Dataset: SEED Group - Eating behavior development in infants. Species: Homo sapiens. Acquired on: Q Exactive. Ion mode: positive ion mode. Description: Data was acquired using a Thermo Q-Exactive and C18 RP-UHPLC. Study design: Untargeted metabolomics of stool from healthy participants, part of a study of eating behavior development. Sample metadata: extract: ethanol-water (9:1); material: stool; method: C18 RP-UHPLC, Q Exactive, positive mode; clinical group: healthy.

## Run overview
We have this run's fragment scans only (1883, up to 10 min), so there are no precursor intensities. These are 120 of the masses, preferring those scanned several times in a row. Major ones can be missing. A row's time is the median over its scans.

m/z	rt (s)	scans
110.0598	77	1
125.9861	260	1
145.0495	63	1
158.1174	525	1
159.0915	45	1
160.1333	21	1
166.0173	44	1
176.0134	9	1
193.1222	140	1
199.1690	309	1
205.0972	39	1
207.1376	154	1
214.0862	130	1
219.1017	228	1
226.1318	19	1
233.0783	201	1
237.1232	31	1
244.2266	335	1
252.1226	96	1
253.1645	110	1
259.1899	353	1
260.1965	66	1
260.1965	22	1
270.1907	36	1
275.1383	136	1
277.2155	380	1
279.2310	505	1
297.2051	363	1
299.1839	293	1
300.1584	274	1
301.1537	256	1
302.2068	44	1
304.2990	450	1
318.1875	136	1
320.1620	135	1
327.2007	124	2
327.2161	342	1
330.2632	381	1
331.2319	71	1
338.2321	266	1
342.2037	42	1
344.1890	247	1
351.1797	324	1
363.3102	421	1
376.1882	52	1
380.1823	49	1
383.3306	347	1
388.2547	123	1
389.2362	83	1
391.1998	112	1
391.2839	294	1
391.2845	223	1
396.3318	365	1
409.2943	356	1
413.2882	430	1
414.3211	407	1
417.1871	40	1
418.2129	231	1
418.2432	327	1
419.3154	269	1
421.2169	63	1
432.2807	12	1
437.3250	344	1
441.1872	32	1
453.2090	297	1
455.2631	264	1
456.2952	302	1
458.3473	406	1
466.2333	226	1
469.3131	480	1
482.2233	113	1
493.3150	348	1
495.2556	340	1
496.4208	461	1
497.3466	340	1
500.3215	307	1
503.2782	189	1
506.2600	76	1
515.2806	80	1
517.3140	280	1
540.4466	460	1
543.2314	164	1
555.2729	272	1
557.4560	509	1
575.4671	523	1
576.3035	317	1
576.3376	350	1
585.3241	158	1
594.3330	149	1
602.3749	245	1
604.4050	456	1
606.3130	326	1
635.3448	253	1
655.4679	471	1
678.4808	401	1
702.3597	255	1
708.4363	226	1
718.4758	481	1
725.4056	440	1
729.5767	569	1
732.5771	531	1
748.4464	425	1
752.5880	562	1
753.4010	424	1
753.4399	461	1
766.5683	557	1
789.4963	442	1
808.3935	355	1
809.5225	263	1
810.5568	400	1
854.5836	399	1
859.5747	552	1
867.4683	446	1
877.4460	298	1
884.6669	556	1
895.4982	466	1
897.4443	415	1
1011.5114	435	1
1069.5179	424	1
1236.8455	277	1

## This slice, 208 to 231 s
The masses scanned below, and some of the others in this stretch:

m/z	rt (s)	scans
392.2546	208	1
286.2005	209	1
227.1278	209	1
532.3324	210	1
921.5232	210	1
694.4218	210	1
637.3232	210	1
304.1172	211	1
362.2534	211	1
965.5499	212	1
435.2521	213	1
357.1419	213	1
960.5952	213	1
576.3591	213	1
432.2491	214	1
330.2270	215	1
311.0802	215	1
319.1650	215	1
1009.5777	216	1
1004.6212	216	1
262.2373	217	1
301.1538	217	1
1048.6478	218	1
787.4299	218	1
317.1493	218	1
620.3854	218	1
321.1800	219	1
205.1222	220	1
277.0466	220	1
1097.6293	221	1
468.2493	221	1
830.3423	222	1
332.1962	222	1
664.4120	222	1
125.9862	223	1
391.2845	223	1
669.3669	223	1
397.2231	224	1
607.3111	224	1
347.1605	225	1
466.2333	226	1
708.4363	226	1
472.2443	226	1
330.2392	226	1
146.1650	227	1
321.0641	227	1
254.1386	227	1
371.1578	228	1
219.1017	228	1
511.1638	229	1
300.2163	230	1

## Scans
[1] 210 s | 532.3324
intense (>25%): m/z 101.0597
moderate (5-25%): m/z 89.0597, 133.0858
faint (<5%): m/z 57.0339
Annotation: Ion C23H50NO12+, likely [M+NH4]+ of C23H46O12; structure open.
Possible structures for C23H46O12 [M+NH4]+ (probability):
0.04 COC(=O)CCCOCCOCCOCCOCCOCCOCCOCCOCCOCCO (in silico)
0.04 CCOC(=O)CCOCCOCCOCCOCCOCCOCCOCCOCCOCCO
0.03 OCCOCCOCCOCCOCCOCCOCCOCCOCCOCCOCC1CO1
0.89 something else

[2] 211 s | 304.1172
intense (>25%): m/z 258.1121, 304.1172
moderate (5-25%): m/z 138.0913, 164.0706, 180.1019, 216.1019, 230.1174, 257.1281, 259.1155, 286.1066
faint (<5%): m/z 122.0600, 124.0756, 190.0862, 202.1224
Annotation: Peaks explained: 258.1121 C15H16NO3+, 230.1174 C14H16NO2+. Ion C16H18NO5+, likely [M+H]+ of C16H17NO5; structure open.

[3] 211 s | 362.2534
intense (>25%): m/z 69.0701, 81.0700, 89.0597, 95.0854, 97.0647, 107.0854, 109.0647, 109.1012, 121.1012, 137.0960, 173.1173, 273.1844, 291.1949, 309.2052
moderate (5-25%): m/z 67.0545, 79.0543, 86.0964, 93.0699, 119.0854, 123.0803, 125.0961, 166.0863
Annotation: Ion formula C18H36NO6+; adduct and structure open.

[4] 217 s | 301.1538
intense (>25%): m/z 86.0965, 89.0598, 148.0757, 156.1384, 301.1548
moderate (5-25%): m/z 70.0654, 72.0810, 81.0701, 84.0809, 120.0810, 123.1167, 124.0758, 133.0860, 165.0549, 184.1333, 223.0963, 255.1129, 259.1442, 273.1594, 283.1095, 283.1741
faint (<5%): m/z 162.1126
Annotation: Precursor loses CO to 273.1594, C2H6O to 255.1129. Best ion formula, uncertain: C17H21N2O3+.

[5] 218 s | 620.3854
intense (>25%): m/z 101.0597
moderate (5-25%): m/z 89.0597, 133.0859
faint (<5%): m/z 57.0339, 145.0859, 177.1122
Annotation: Tentatively CCOC(=O)CCOCCOCCOCCOCCOCCOCCOCCOCCOCCOCCOCCO (C27H54O14, [M+NH4]+).
Possible structures for C27H54O14 [M+NH4]+ (probability):
0.52 CCOC(=O)CCOCCOCCOCCOCCOCCOCCOCCOCCOCCOCCOCCO
0.03 CCC(=O)OCCOCCOCCOCCOCCOCCOCCOCCOCCOCCOCCOCCO (in silico)
0.45 something else

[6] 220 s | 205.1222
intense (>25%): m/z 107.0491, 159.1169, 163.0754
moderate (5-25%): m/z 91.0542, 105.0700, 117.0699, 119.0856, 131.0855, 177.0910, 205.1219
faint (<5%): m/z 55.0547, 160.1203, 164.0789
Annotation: 2-Hydroxyibuprofen, CC(C(=O)O)c1ccc(CC(C)(C)O)cc1; C13H18O3, [M+H-H2O]+. No standard was run. Class: Phenylpropanoic acids.
Possible structures for C13H18O3 [M+H-H2O]+ (probability):
0.92 2-Hydroxyibuprofen, CC(C(=O)O)c1ccc(CC(C)(C)O)cc1
0.03 1-Hydroxyibuprofen, CC(C(=O)O)c1ccc(C(O)C(C)C)cc1
0.05 something else

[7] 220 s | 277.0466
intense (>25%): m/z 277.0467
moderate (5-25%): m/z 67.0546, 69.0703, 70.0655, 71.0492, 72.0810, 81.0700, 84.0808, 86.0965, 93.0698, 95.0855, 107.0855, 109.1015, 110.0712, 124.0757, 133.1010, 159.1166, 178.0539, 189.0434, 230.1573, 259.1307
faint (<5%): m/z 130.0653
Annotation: By mass alone: 95.0855 C7H11+, 81.0700 C6H9+, 70.0655 C4H8N+, 69.0703 C5H9+, 67.0546 C5H7+. Possible markers: 70.0655 (proline immonium).

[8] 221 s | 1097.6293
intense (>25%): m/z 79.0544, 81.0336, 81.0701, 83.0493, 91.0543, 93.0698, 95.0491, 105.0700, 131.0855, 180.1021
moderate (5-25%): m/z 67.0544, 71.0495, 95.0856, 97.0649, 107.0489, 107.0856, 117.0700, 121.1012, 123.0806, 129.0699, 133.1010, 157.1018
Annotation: Tentatively OCCOCCOCCOCCOCCOCCOCCOCCOCCOCCOCCOCCOCCOCCOCCOCCOCCOCCOCCOCCOCCOCCOCCOCCO (C48H98O25, [M+Na]+). This ion alone may not settle the call.

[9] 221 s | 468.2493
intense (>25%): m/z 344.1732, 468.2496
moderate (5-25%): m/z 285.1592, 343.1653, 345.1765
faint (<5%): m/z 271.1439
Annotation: Best ion formula, uncertain: C26H34N3O5+. A better scan would help confirm this.

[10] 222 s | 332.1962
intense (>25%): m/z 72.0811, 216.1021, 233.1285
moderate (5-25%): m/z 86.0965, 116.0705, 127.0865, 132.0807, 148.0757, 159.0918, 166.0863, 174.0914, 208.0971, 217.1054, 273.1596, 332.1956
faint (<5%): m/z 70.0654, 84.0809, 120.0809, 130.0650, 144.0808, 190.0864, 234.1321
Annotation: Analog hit: Val-trp | CC(C)C(N)C(=O)NC(Cc1c[nH]c2ccccc12)C(=O)O | [M+H]+ | delta +28.0313 | +C2H4. Ion C18H26N3O3+, neutral C18H25N3O3. The link is tentative.

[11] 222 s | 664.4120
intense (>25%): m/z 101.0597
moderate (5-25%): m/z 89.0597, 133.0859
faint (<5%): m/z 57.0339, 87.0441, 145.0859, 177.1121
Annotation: Fragment formulas: 133.0859 C6H13O3+, 101.0597 C5H9O2+, 89.0597 C4H9O2+, 57.0339 C3H5O+. Ion C29H62NO15+, likely [M+NH4]+ of C29H58O15; structure open.
Possible structures for C29H58O15 [M+NH4]+ (probability):
0.43 CCOC(=O)CCOCCOCCOCCOCCOCCOCCOCCOCCOCCOCCOCCOCCO
0.05 OCCOCCOCCOCCOCCOCCOCCOCCOCCOCCOCCOCCOCCOCC1CO1
0.05 CC1(C)OCC(COCOCCOCCOCCOCCOCCOCCOCCOCCOCCOCCOCCO)O1
0.47 something else

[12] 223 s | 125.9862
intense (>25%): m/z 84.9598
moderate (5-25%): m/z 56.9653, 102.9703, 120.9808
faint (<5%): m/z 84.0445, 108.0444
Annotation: Reads as calcium adduct ion (CaC3H4NO2+).

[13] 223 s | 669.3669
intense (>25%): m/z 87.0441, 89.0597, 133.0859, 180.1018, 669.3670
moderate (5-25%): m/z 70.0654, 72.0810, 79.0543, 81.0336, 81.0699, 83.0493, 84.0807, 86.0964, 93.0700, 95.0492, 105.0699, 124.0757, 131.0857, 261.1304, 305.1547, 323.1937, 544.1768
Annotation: Elutes with scan 11, and the two masses fit one molecule, C29H58O15, as [M+NH4]+ there and [M+Na]+ here. Without that clue: By mass alone: 89.0597 C4H9O2+, 87.0441 C4H7O2+, 86.0964 C5H12N+, 81.0336 C5H5O+, 70.0654 C4H8N+. Possible markers: 89.0597 (polyethylene glycol unit), 86.0964 (leucine or isoleucine immonium), 70.0654 (proline immonium).

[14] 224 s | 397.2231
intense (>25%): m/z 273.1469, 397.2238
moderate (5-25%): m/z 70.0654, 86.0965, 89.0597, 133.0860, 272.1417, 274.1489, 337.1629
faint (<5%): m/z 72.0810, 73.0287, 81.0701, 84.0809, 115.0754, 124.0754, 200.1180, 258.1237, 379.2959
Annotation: By mass alone: 89.0597 C4H9O2+, 86.0965 C5H12N+, 70.0654 C4H8N+. Candidate ion formulas, none certain: C22H29N4O3+, score 0.29.

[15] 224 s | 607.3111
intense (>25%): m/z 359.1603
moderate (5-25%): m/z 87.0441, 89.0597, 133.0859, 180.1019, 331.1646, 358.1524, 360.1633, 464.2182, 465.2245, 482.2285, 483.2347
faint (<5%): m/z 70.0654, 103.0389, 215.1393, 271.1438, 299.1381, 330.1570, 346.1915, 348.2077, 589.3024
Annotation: Best ion formula, uncertain: C33H43N4O7+. A better scan would help confirm this.
Possible structures for C33H42N4O7 [M+H]+ (probability):
0.11 CCC1=C(C)C(Cc2[nH]c(CC3=C(CCC(=O)O)C(=CO)C(C=C4NC(=O)C(C)C4CC)N3)c(CCC(=O)O)c2C)=NC1=O
0.04 C=CC1=C(C)C(Cc2[nH]c(Cc3[nH]c(C=C4NC(=O)C(C)C4CC)c(C)c3CC(O)C(=O)O)c(CCC(=O)O)c2C)NC1=O
0.03 CCC1=C(C)C(Cc2[nH]c(CC34NC(C=C5NC(=O)C(C)C5CC)=C(C)C3(CCC(=O)O)O4)c(CCC(=O)O)c2C)=NC1=O
0.82 something else

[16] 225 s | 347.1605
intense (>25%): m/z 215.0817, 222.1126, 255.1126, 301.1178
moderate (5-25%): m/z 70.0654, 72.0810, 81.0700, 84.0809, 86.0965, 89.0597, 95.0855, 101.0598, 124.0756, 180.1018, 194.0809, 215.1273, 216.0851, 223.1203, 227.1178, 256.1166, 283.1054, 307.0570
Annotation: Precursor loses C2H6O to 301.1178. Ion C18H23N2O5+, likely [M+H]+ of C18H22N2O5; structure open. A better scan would help confirm this.

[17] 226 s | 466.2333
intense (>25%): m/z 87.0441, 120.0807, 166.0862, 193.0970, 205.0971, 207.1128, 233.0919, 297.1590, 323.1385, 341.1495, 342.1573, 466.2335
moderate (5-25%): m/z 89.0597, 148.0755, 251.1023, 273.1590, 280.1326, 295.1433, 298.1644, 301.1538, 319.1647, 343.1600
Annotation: Best ion formula, uncertain: C26H32N3O5+. This ion alone may not settle the call.

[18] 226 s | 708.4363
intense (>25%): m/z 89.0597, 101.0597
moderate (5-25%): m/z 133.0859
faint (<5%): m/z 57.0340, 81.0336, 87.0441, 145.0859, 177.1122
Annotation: Ion C31H66NO16+, likely [M+NH4]+ of C31H62O16; structure open.
Possible structures for C31H62O16 [M+NH4]+ (probability):
0.14 CCOC(=O)CCOCCOCCOCCOCCOCCOCCOCCOCCOCCOCCOCCOCCOCCO (in silico)
0.04 OCCOCCOCCOCCOCCOCCOCCOCCOCCOCCOCCOCCOCCOCCOCC1CO1
0.03 CCC(=O)OCCOCCOCCOCCOCCOCCOCCOCCOCCOCCOCCOCCOCCOCCO (in silico)
0.79 something else

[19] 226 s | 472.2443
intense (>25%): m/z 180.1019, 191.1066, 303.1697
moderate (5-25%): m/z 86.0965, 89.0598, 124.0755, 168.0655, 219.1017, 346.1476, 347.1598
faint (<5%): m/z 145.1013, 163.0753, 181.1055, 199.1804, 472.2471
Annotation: Best ion formula, uncertain: C25H34N3O6+. This spectrum alone may not be enough to confirm it.
Possible structures for C25H33N3O6 [M+H]+ (probability):
0.12 O=C(C=Cc1ccc(O)c(O)c1)NCCCCNCCCNC(=O)CCc1ccc(O)c(O)c1
0.03 NCCCCN(CCCNC(=O)CCc1ccc(O)c(O)c1)C(=O)C=Cc1ccc(O)c(O)c1 (in silico)
0.85 something else

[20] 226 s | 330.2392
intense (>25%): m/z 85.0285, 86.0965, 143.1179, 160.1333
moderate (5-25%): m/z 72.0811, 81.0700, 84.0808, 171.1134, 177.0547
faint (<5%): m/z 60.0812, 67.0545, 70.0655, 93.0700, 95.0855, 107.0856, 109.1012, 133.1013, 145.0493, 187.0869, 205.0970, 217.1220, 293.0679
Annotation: Ion C16H32N3O4+, likely [M+H]+ of C16H31N3O4; structure open.

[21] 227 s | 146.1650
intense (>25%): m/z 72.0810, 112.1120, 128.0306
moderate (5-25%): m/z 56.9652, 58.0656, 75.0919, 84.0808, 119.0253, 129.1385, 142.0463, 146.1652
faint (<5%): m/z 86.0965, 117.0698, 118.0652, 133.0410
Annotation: Precursor loses NH3 to 129.1385. Likely spermidine, NCCCCNCCCN (C7H19N3, [M+H]+). Class: Organonitrogen compounds. A better scan would help confirm this.
Possible structures for C7H19N3 [M+H]+ (probability):
0.85 spermidine, NCCCCNCCCN
0.15 something else

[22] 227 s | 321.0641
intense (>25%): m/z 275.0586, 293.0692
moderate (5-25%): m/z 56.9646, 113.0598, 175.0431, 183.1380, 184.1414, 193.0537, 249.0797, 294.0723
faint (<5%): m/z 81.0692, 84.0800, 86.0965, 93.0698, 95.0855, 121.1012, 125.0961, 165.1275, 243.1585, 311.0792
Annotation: Reads as calcium adduct ion (CaC14H17O6+).

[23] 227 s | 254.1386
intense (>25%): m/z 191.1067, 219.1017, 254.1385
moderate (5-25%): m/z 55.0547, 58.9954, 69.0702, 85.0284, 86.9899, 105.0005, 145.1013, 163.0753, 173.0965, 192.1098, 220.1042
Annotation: Precursor loses H2O + NH3 to 219.1017, C3H9NO2 to 163.0753. Fragments: 219.1017 C13H15O3+, 191.1067 C12H15O2+. Likely Ibuprofen carboxy acid, CC(Cc1ccc(C(C)C(=O)O)cc1)C(=O)O (C13H16O4, [M+NH4]+). Class: Phenylpropanoic acids.
Possible structures for C13H16O4 [M+NH4]+ (probability):
0.90 Ibuprofen carboxy acid, CC(Cc1ccc(C(C)C(=O)O)cc1)C(=O)O
0.10 something else

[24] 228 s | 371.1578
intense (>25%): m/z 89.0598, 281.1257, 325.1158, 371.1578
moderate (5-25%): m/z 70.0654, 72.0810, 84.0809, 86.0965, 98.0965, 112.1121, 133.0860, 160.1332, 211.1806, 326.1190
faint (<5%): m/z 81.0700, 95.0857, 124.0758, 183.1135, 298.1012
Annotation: Precursor loses C2H6O to 325.1158. By mass alone: 112.1121 C7H14N+, 98.0965 C6H12N+, 89.0598 C4H9O2+, 86.0965 C5H12N+, 84.0809 C5H10N+. Possible markers: 89.0598 (polyethylene glycol unit), 86.0965 (leucine or isoleucine immonium).

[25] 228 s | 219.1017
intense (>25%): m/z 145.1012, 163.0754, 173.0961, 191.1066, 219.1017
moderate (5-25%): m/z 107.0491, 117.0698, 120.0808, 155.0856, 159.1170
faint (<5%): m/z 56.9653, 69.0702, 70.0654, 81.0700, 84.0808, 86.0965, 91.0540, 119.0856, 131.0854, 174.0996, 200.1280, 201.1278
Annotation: Appears at about the same time as scan 23, and together they fit one molecule, C13H16O4, as [M+NH4]+ there and [M+H-H2O]+ here. That would make the ion C13H15O3+.

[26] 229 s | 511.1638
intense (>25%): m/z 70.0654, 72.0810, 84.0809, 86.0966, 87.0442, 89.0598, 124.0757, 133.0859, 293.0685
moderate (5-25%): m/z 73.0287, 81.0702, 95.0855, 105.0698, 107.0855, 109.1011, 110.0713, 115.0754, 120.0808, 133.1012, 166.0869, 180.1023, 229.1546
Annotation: By mass alone: 89.0598 C4H9O2+, 87.0442 C4H7O2+, 86.0966 C5H12N+, 84.0809 C5H10N+, 70.0654 C4H8N+. Possible markers: 89.0598 (polyethylene glycol unit), 86.0966 (leucine or isoleucine immonium), 84.0809 (lysine or pipecolate immonium).

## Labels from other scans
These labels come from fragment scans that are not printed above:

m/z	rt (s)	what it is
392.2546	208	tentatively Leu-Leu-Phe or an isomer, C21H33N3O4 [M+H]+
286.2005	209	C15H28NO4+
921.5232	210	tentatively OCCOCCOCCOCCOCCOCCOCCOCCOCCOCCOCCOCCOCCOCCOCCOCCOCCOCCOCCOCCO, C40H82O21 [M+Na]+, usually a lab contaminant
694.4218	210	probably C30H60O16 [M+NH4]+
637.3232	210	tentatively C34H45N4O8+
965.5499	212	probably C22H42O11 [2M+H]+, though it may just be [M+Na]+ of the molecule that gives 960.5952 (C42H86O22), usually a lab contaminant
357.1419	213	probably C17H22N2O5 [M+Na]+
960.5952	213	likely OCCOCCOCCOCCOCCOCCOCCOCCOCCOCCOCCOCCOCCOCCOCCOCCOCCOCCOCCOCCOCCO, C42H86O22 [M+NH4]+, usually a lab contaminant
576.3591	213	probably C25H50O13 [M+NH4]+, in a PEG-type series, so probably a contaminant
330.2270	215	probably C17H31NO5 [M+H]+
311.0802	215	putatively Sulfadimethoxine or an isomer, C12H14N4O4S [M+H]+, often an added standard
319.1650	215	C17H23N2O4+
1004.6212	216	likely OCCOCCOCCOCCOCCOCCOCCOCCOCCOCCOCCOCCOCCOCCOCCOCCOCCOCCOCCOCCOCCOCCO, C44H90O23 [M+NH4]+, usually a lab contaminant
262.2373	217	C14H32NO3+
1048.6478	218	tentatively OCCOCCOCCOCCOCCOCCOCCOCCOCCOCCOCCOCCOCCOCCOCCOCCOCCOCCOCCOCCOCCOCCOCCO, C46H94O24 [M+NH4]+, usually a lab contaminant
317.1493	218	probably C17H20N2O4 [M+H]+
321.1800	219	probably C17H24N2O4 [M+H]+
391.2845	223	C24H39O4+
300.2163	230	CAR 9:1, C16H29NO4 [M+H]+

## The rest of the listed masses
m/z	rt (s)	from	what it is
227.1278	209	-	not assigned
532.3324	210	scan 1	probably C23H46O12 [M+NH4]+, in a PEG-type series, so probably a contaminant
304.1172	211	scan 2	probably C16H17NO5 [M+H]+
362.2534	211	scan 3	C18H36NO6+
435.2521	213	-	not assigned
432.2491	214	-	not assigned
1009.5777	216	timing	probably [M+Na]+ of the molecule that gives 1004.6212 (C44H90O23), usually a lab contaminant
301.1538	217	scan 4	tentatively C17H21N2O3+
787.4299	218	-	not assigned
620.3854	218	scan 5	tentatively CCOC(=O)CCOCCOCCOCCOCCOCCOCCOCCOCCOCCOCCOCCO, C27H54O14 [M+NH4]+, usually a lab contaminant
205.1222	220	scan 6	2-Hydroxyibuprofen, C13H18O3 [M+H-H2O]+
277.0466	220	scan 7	not assigned
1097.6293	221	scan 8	tentatively OCCOCCOCCOCCOCCOCCOCCOCCOCCOCCOCCOCCOCCOCCOCCOCCOCCOCCOCCOCCOCCOCCOCCOCCO, C48H98O25 [M+Na]+, usually a lab contaminant
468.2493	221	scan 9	tentatively C26H34N3O5+
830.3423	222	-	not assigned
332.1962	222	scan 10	probably C18H25N3O3 [M+H]+
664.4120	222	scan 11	probably C29H58O15 [M+NH4]+, in a PEG-type series, so probably a contaminant
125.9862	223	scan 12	probably a calcium adduct ion
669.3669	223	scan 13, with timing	probably [M+Na]+ of the molecule that gives 664.4120 (C29H58O15), in a PEG-type series, so probably a contaminant
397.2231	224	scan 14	not assigned
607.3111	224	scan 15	tentatively C33H43N4O7+
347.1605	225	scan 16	probably C18H22N2O5 [M+H]+
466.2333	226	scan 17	tentatively C26H32N3O5+
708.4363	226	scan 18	probably C31H62O16 [M+NH4]+, in a PEG-type series, so probably a contaminant
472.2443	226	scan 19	tentatively C25H34N3O6+
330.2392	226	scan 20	probably C16H31N3O4 [M+H]+
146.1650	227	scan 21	likely spermidine, C7H19N3 [M+H]+
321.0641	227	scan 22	probably a calcium adduct ion
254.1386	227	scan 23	likely Ibuprofen carboxy acid, C13H16O4 [M+NH4]+
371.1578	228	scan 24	not assigned
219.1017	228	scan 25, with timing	probably [M+H-H2O]+ of the molecule that gives 254.1386 (likely Ibuprofen carboxy acid)
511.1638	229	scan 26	not assigned

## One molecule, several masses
- At 216 s, 2 masses probably come from one molecule, likely OCCOCCOCCOCCOCCOCCOCCOCCOCCOCCOCCOCCOCCOCCOCCOCCOCCOCCOCCOCCOCCOCCO (C44H90O23), usually a lab contaminant: 1004.6212 [M+NH4]+ and 1009.5777 [M+Na]+.
- At 222 s, 2 masses probably come from one molecule, C29H58O15, in a PEG-type series, so probably a contaminant: 664.4120 [M+NH4]+ and 669.3669 [M+Na]+.
- At 227 s, 2 masses probably come from one molecule, likely Ibuprofen carboxy acid (C13H16O4): 254.1386 [M+NH4]+ and 219.1017 [M+H-H2O]+.